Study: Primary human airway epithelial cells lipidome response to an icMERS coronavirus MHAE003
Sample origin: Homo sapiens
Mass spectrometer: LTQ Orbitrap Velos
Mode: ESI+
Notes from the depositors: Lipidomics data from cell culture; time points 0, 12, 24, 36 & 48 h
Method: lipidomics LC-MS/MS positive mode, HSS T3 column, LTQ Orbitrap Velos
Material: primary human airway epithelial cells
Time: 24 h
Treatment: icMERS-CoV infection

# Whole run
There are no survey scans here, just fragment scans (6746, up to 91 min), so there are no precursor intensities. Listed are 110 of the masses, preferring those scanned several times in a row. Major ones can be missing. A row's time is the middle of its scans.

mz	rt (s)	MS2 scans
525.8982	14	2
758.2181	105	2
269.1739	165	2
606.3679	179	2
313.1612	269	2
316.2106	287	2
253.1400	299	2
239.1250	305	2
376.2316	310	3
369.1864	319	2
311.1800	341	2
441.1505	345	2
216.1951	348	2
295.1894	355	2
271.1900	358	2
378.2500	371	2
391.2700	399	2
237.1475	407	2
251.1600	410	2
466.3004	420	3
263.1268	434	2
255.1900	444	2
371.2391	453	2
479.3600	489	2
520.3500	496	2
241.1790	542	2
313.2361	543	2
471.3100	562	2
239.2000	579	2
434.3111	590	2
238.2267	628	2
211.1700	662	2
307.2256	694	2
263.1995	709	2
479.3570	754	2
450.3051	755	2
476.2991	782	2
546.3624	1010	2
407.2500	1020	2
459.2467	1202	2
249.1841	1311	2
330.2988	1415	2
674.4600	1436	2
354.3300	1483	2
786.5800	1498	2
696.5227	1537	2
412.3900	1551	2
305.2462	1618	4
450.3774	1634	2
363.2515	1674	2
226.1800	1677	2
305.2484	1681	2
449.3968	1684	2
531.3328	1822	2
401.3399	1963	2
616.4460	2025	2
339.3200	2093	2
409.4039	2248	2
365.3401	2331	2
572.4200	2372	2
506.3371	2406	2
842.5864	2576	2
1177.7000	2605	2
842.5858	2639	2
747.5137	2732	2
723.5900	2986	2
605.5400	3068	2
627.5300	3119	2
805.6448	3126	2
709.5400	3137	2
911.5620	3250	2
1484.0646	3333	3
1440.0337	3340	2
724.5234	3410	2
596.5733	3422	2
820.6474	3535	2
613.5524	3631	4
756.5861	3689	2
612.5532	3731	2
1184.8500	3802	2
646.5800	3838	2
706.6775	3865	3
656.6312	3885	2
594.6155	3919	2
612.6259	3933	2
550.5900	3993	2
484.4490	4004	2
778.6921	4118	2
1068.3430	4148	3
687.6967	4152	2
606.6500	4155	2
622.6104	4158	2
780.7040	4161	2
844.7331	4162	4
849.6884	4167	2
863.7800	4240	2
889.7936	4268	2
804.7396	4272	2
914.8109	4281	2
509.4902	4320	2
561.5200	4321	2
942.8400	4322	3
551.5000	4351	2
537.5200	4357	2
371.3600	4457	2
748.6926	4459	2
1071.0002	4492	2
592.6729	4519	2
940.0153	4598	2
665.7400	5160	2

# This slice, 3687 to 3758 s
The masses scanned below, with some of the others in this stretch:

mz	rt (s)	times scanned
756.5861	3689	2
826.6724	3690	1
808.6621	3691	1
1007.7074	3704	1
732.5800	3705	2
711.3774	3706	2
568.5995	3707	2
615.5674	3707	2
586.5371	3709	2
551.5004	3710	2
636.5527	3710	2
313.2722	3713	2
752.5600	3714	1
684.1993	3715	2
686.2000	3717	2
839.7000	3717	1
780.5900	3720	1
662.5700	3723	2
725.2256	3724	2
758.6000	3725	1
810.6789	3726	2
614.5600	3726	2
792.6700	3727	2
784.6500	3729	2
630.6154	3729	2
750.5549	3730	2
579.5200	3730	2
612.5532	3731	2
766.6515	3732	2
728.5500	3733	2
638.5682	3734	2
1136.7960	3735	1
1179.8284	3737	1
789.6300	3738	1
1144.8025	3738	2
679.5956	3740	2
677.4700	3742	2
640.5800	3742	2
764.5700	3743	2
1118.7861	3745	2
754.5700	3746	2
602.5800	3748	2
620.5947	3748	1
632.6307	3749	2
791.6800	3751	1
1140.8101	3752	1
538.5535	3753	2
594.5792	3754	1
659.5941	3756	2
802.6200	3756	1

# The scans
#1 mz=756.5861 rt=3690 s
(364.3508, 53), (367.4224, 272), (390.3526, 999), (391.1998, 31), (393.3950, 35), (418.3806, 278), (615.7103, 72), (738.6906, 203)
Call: Ion formula C43H83NO7P+; adduct and structure open. This scan alone may not settle the call.

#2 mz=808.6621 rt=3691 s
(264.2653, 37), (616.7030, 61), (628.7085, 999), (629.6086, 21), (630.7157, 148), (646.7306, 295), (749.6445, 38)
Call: Best ion formula, uncertain: C48H90NO8+. Much of the strong signal is not assigned to this ion.

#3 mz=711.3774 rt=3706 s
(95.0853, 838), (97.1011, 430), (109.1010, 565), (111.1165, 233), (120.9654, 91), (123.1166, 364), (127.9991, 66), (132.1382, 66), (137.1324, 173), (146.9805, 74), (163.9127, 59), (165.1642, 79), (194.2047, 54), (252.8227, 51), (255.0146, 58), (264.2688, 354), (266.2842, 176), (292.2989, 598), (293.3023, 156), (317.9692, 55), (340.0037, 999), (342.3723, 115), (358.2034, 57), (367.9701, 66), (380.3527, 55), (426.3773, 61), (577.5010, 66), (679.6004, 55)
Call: Small ions: 165.1642 C12H21+, 137.1324 C10H17+, 132.1382 C7H18NO+, 123.1166 C9H15+, 111.1165 C8H15+, 109.1010 C8H13+, 97.1011 C7H13+, 95.0853 C7H11+.

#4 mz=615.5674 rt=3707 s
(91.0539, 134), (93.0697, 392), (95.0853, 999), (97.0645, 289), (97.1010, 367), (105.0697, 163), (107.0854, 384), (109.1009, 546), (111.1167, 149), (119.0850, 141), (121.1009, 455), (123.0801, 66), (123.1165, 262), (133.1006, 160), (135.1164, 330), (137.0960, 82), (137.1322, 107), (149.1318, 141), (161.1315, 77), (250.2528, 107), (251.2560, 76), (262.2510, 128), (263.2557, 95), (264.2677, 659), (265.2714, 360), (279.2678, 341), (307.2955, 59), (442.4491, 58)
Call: Tentative formulas, best first: C36H75N2O5+ 0.11. Small ions: 161.1315 C12H17+, 149.1318 C11H17+, 137.1322 C10H17+, 137.0960 C9H13O+, 135.1164 C10H15+, 133.1006 C10H13+, 123.1165 C9H15+, 121.1009 C9H13+, 119.0850 C9H11+, 111.1167 C8H15+, 109.1009 C8H13+, 107.0854 C8H11+, 105.0697 C8H9+, 97.1010 C7H13+, 95.0853 C7H11+, 93.0697 C7H9+, 91.0539 C7H7+.

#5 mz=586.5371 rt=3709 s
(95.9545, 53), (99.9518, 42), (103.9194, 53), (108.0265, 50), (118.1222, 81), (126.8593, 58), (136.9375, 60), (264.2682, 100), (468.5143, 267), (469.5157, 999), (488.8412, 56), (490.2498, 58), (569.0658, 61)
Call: Best ion formula, uncertain: C35H72NO5+. This scan alone may not settle the call.

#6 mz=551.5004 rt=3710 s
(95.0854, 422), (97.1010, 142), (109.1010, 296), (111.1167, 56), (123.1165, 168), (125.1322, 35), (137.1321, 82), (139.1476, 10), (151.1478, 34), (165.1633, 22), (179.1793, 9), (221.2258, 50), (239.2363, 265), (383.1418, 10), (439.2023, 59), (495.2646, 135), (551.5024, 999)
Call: Ion formula C35H67O4+; adduct and structure open. Estimated probability 1.00.
Peak assignments:
95.0854 C7H11+
97.1010 C7H13+
109.1010 C8H13+
111.1167 C8H15+
123.1165 C9H15+
125.1322 C9H17+
137.1321 C10H17+
151.1478 C11H19+
165.1633 C12H21+
221.2258 C16H29+
239.2363 C16H31O+
551.5024 C35H67O4+ (precursor)

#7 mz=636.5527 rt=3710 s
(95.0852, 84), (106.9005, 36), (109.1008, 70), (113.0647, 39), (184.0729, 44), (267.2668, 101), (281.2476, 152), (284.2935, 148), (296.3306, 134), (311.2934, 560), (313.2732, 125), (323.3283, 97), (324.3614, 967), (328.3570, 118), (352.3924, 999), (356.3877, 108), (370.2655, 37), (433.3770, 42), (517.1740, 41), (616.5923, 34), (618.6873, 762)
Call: Best ion formula, uncertain: C39H74NO5+. Estimated probability 0.54.
Peak assignments:
95.0852 C7H11+
109.1008 C8H13+
267.2668 C18H35O+
281.2476 C18H33O2+
284.2935 C18H38NO+
296.3306 C20H42N+
311.2934 C20H39O2+
313.2732 C19H37O3+
323.3283 C22H43O+
324.3614 C22H46N+
328.3570 C21H46NO+
352.3924 C24H50N+
356.3877 C23H50NO+

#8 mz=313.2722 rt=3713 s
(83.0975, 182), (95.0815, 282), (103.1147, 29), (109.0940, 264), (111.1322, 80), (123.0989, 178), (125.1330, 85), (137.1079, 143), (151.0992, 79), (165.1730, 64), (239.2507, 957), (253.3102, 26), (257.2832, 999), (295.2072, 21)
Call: Ion formula C19H37O3+; adduct and structure open. This scan alone may not settle the call. Much of the strong signal is not assigned to this ion.

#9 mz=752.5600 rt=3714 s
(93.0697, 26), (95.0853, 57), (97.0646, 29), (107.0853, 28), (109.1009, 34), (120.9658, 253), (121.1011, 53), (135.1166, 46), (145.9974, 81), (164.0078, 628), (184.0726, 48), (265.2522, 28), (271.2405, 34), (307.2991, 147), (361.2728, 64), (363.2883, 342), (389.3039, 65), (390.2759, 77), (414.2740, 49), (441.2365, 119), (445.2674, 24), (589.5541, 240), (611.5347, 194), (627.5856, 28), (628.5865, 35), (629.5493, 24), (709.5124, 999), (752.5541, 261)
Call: Small ions: 121.1011 C9H13+, 95.0853 C7H11+.

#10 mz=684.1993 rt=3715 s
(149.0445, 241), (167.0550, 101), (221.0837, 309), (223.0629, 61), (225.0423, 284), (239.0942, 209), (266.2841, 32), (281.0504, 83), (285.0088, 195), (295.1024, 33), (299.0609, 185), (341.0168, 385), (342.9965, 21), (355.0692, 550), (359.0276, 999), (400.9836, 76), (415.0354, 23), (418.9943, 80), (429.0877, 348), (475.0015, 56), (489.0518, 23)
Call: Reads as siloxane background ion. Estimated probability 0.95.

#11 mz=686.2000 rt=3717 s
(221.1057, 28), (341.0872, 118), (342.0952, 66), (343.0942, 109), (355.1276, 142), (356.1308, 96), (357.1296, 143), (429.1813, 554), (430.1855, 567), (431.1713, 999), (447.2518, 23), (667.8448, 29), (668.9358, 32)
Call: Reads as siloxane background ion. This scan alone may not settle the call. Estimated probability 0.93.

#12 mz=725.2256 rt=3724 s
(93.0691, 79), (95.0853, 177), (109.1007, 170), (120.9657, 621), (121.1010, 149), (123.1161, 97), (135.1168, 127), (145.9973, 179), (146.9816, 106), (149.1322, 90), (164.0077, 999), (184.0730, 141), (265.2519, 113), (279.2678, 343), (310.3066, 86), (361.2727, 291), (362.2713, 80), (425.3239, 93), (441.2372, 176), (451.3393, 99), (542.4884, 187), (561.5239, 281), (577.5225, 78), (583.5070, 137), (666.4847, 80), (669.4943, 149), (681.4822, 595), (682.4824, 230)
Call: Small ions: 149.1322 C11H17+, 135.1168 C10H15+, 123.1161 C9H15+, 121.1010 C9H13+, 109.1007 C8H13+, 95.0853 C7H11+, 93.0691 C7H9+.

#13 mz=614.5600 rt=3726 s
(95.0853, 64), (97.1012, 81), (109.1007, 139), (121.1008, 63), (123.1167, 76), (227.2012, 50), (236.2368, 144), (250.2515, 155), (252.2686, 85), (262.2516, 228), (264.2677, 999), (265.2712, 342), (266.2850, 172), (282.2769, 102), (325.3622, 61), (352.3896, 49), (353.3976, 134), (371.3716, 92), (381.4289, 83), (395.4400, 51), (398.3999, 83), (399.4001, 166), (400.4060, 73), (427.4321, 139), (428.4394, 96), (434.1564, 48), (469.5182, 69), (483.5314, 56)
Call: Small ions: 123.1167 C9H15+, 121.1008 C9H13+, 109.1007 C8H13+, 97.1012 C7H13+, 95.0853 C7H11+.

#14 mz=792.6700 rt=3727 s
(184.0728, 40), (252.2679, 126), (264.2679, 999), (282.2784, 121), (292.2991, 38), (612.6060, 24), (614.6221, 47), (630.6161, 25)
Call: Likely the lipid HexCer 42:2;O2 (C48H91NO8, [M+H-H2O]+). Estimated probability 0.82.
Peak assignments:
252.2679 C17H34N+
264.2679 C18H34N+
282.2784 C18H36NO+
614.6221 C42H80NO+

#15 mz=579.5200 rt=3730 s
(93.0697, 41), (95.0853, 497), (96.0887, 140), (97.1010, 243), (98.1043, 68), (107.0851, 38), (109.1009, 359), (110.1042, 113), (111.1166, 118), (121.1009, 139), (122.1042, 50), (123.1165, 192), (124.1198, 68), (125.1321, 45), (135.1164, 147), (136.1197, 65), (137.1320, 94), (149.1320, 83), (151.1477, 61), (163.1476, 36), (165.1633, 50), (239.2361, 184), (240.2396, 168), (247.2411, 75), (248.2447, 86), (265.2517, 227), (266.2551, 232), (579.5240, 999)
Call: Small ions: 165.1633 C12H21+, 163.1476 C12H19+, 151.1477 C11H19+, 149.1320 C11H17+, 137.1320 C10H17+, 135.1164 C10H15+, 125.1321 C9H17+, 123.1165 C9H15+, 121.1009 C9H13+, 111.1166 C8H15+, 109.1009 C8H13+, 107.0851 C8H11+, 97.1010 C7H13+, 95.0853 C7H11+, 93.0697 C7H9+.

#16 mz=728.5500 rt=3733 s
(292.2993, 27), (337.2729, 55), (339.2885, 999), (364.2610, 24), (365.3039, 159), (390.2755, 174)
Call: Tentative formulas, best first: C37H78NO12+ 0.21.

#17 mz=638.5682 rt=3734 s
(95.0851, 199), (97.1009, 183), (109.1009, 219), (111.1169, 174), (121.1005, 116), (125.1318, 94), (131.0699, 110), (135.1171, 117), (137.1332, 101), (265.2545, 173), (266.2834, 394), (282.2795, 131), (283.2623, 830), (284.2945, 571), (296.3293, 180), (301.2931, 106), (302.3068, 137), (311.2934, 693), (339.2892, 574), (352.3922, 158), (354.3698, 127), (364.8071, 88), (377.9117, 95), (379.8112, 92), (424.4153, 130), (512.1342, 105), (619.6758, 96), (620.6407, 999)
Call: Ion formula C39H76NO5+; adduct and structure open. Estimated probability 1.00.
Peak assignments:
95.0851 C7H11+
97.1009 C7H13+
109.1009 C8H13+
111.1169 C8H15+
121.1005 C9H13+
125.1318 C9H17+
131.0699 C6H11O3+
135.1171 C10H15+
266.2834 C18H36N+
282.2795 C18H36NO+
283.2623 C18H35O2+
284.2945 C18H38NO+
296.3293 C20H42N+
311.2934 C20H39O2+
339.2892 C21H39O3+
352.3922 C24H50N+
424.4153 C27H54NO2+

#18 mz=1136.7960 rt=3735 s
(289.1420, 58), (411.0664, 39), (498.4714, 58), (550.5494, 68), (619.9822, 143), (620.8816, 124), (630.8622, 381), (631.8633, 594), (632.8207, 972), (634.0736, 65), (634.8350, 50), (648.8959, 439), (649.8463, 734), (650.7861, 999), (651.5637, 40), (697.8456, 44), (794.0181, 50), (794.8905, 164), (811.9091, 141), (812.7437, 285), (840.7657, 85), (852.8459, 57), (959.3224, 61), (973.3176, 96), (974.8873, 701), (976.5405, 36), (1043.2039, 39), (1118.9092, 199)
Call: Best ion formula, uncertain: C60H114NO18+. This ion alone may not settle the call.

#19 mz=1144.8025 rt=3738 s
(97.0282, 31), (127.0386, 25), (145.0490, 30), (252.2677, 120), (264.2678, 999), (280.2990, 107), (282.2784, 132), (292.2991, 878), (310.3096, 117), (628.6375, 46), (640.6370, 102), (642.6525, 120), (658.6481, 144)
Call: Best ion formula, uncertain: C62H114NO17+. Estimated probability 0.76.
Peak assignments:
252.2677 C17H34N+
264.2678 C18H34N+
280.2990 C19H38N+
282.2784 C18H36NO+
292.2991 C20H38N+
310.3096 C20H40NO+
640.6370 C44H82NO+
642.6525 C44H84NO+
658.6481 C44H84NO2+

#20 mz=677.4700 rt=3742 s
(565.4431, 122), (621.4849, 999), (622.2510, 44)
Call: Tentative formulas, best first: C36H70O9P+ 0.14.

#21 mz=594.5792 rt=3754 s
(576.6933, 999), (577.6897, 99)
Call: Best ion formula, uncertain: C38H76NO3+.

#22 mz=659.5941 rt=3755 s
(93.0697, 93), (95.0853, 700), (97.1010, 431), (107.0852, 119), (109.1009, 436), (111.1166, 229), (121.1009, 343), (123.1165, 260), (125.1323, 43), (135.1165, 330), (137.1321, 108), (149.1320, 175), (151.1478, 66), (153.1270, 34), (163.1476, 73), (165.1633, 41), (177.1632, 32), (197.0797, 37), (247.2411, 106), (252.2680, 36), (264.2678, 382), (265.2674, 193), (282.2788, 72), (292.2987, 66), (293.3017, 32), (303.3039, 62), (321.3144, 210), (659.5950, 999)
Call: Best ion formula, uncertain: C43H79O4+.
Peak assignments:
93.0697 C7H9+
95.0853 C7H11+
97.1010 C7H13+
107.0852 C8H11+
109.1009 C8H13+
111.1166 C8H15+
121.1009 C9H13+
123.1165 C9H15+
125.1323 C9H17+
135.1165 C10H15+
137.1321 C10H17+
149.1320 C11H17+
151.1478 C11H19+
153.1270 C10H17O+
163.1476 C12H19+
165.1633 C12H21+
177.1632 C13H21+
197.0797 C10H13O4+
247.2411 C18H31+
303.3039 C22H39+
321.3144 C22H41O+
659.5950 C43H79O4+ (precursor)

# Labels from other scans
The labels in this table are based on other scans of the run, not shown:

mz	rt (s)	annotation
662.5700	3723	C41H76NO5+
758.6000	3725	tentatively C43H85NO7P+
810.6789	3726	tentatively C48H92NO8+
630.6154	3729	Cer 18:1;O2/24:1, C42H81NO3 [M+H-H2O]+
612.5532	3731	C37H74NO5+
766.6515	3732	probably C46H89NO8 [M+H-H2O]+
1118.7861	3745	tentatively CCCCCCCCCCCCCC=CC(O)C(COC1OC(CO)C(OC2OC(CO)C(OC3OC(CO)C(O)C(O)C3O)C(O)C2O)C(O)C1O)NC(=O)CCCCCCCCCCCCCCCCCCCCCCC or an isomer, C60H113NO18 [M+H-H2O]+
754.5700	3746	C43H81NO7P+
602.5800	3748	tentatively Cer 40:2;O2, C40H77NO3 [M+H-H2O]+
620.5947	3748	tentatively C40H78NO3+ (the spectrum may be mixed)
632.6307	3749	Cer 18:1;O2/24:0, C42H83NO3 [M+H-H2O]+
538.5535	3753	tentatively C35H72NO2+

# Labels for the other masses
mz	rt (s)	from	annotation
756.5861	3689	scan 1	probably C43H83NO7P+
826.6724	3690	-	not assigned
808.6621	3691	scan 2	tentatively C48H90NO8+ (the spectrum may be mixed)
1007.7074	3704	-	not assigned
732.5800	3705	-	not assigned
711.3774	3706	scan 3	not assigned
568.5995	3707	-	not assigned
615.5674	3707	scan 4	not assigned
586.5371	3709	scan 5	tentatively C35H72NO5+
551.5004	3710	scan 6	C35H67O4+
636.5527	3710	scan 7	tentatively C39H74NO5+
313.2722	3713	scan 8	probably C19H37O3+ (the spectrum may be mixed)
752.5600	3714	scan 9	not assigned
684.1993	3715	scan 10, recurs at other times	probably a siloxane background ion (perhaps background, or a peak's tail)
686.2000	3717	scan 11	probably a siloxane background ion
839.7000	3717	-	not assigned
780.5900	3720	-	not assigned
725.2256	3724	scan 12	not assigned
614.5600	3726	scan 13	not assigned
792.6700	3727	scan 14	likely HexCer 42:2;O2, C48H91NO8 [M+H-H2O]+
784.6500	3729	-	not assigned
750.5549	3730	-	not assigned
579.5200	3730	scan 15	not assigned
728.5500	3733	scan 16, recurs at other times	not assigned (perhaps background, or a peak's tail)
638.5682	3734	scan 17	C39H76NO5+
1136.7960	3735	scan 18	tentatively C60H114NO18+
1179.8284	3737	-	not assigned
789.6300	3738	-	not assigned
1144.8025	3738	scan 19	tentatively C62H114NO17+
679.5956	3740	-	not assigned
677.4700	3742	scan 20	not assigned
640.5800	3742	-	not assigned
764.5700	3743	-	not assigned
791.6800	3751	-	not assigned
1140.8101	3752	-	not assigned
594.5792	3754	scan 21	tentatively C38H76NO3+
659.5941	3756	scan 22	tentatively C43H79O4+
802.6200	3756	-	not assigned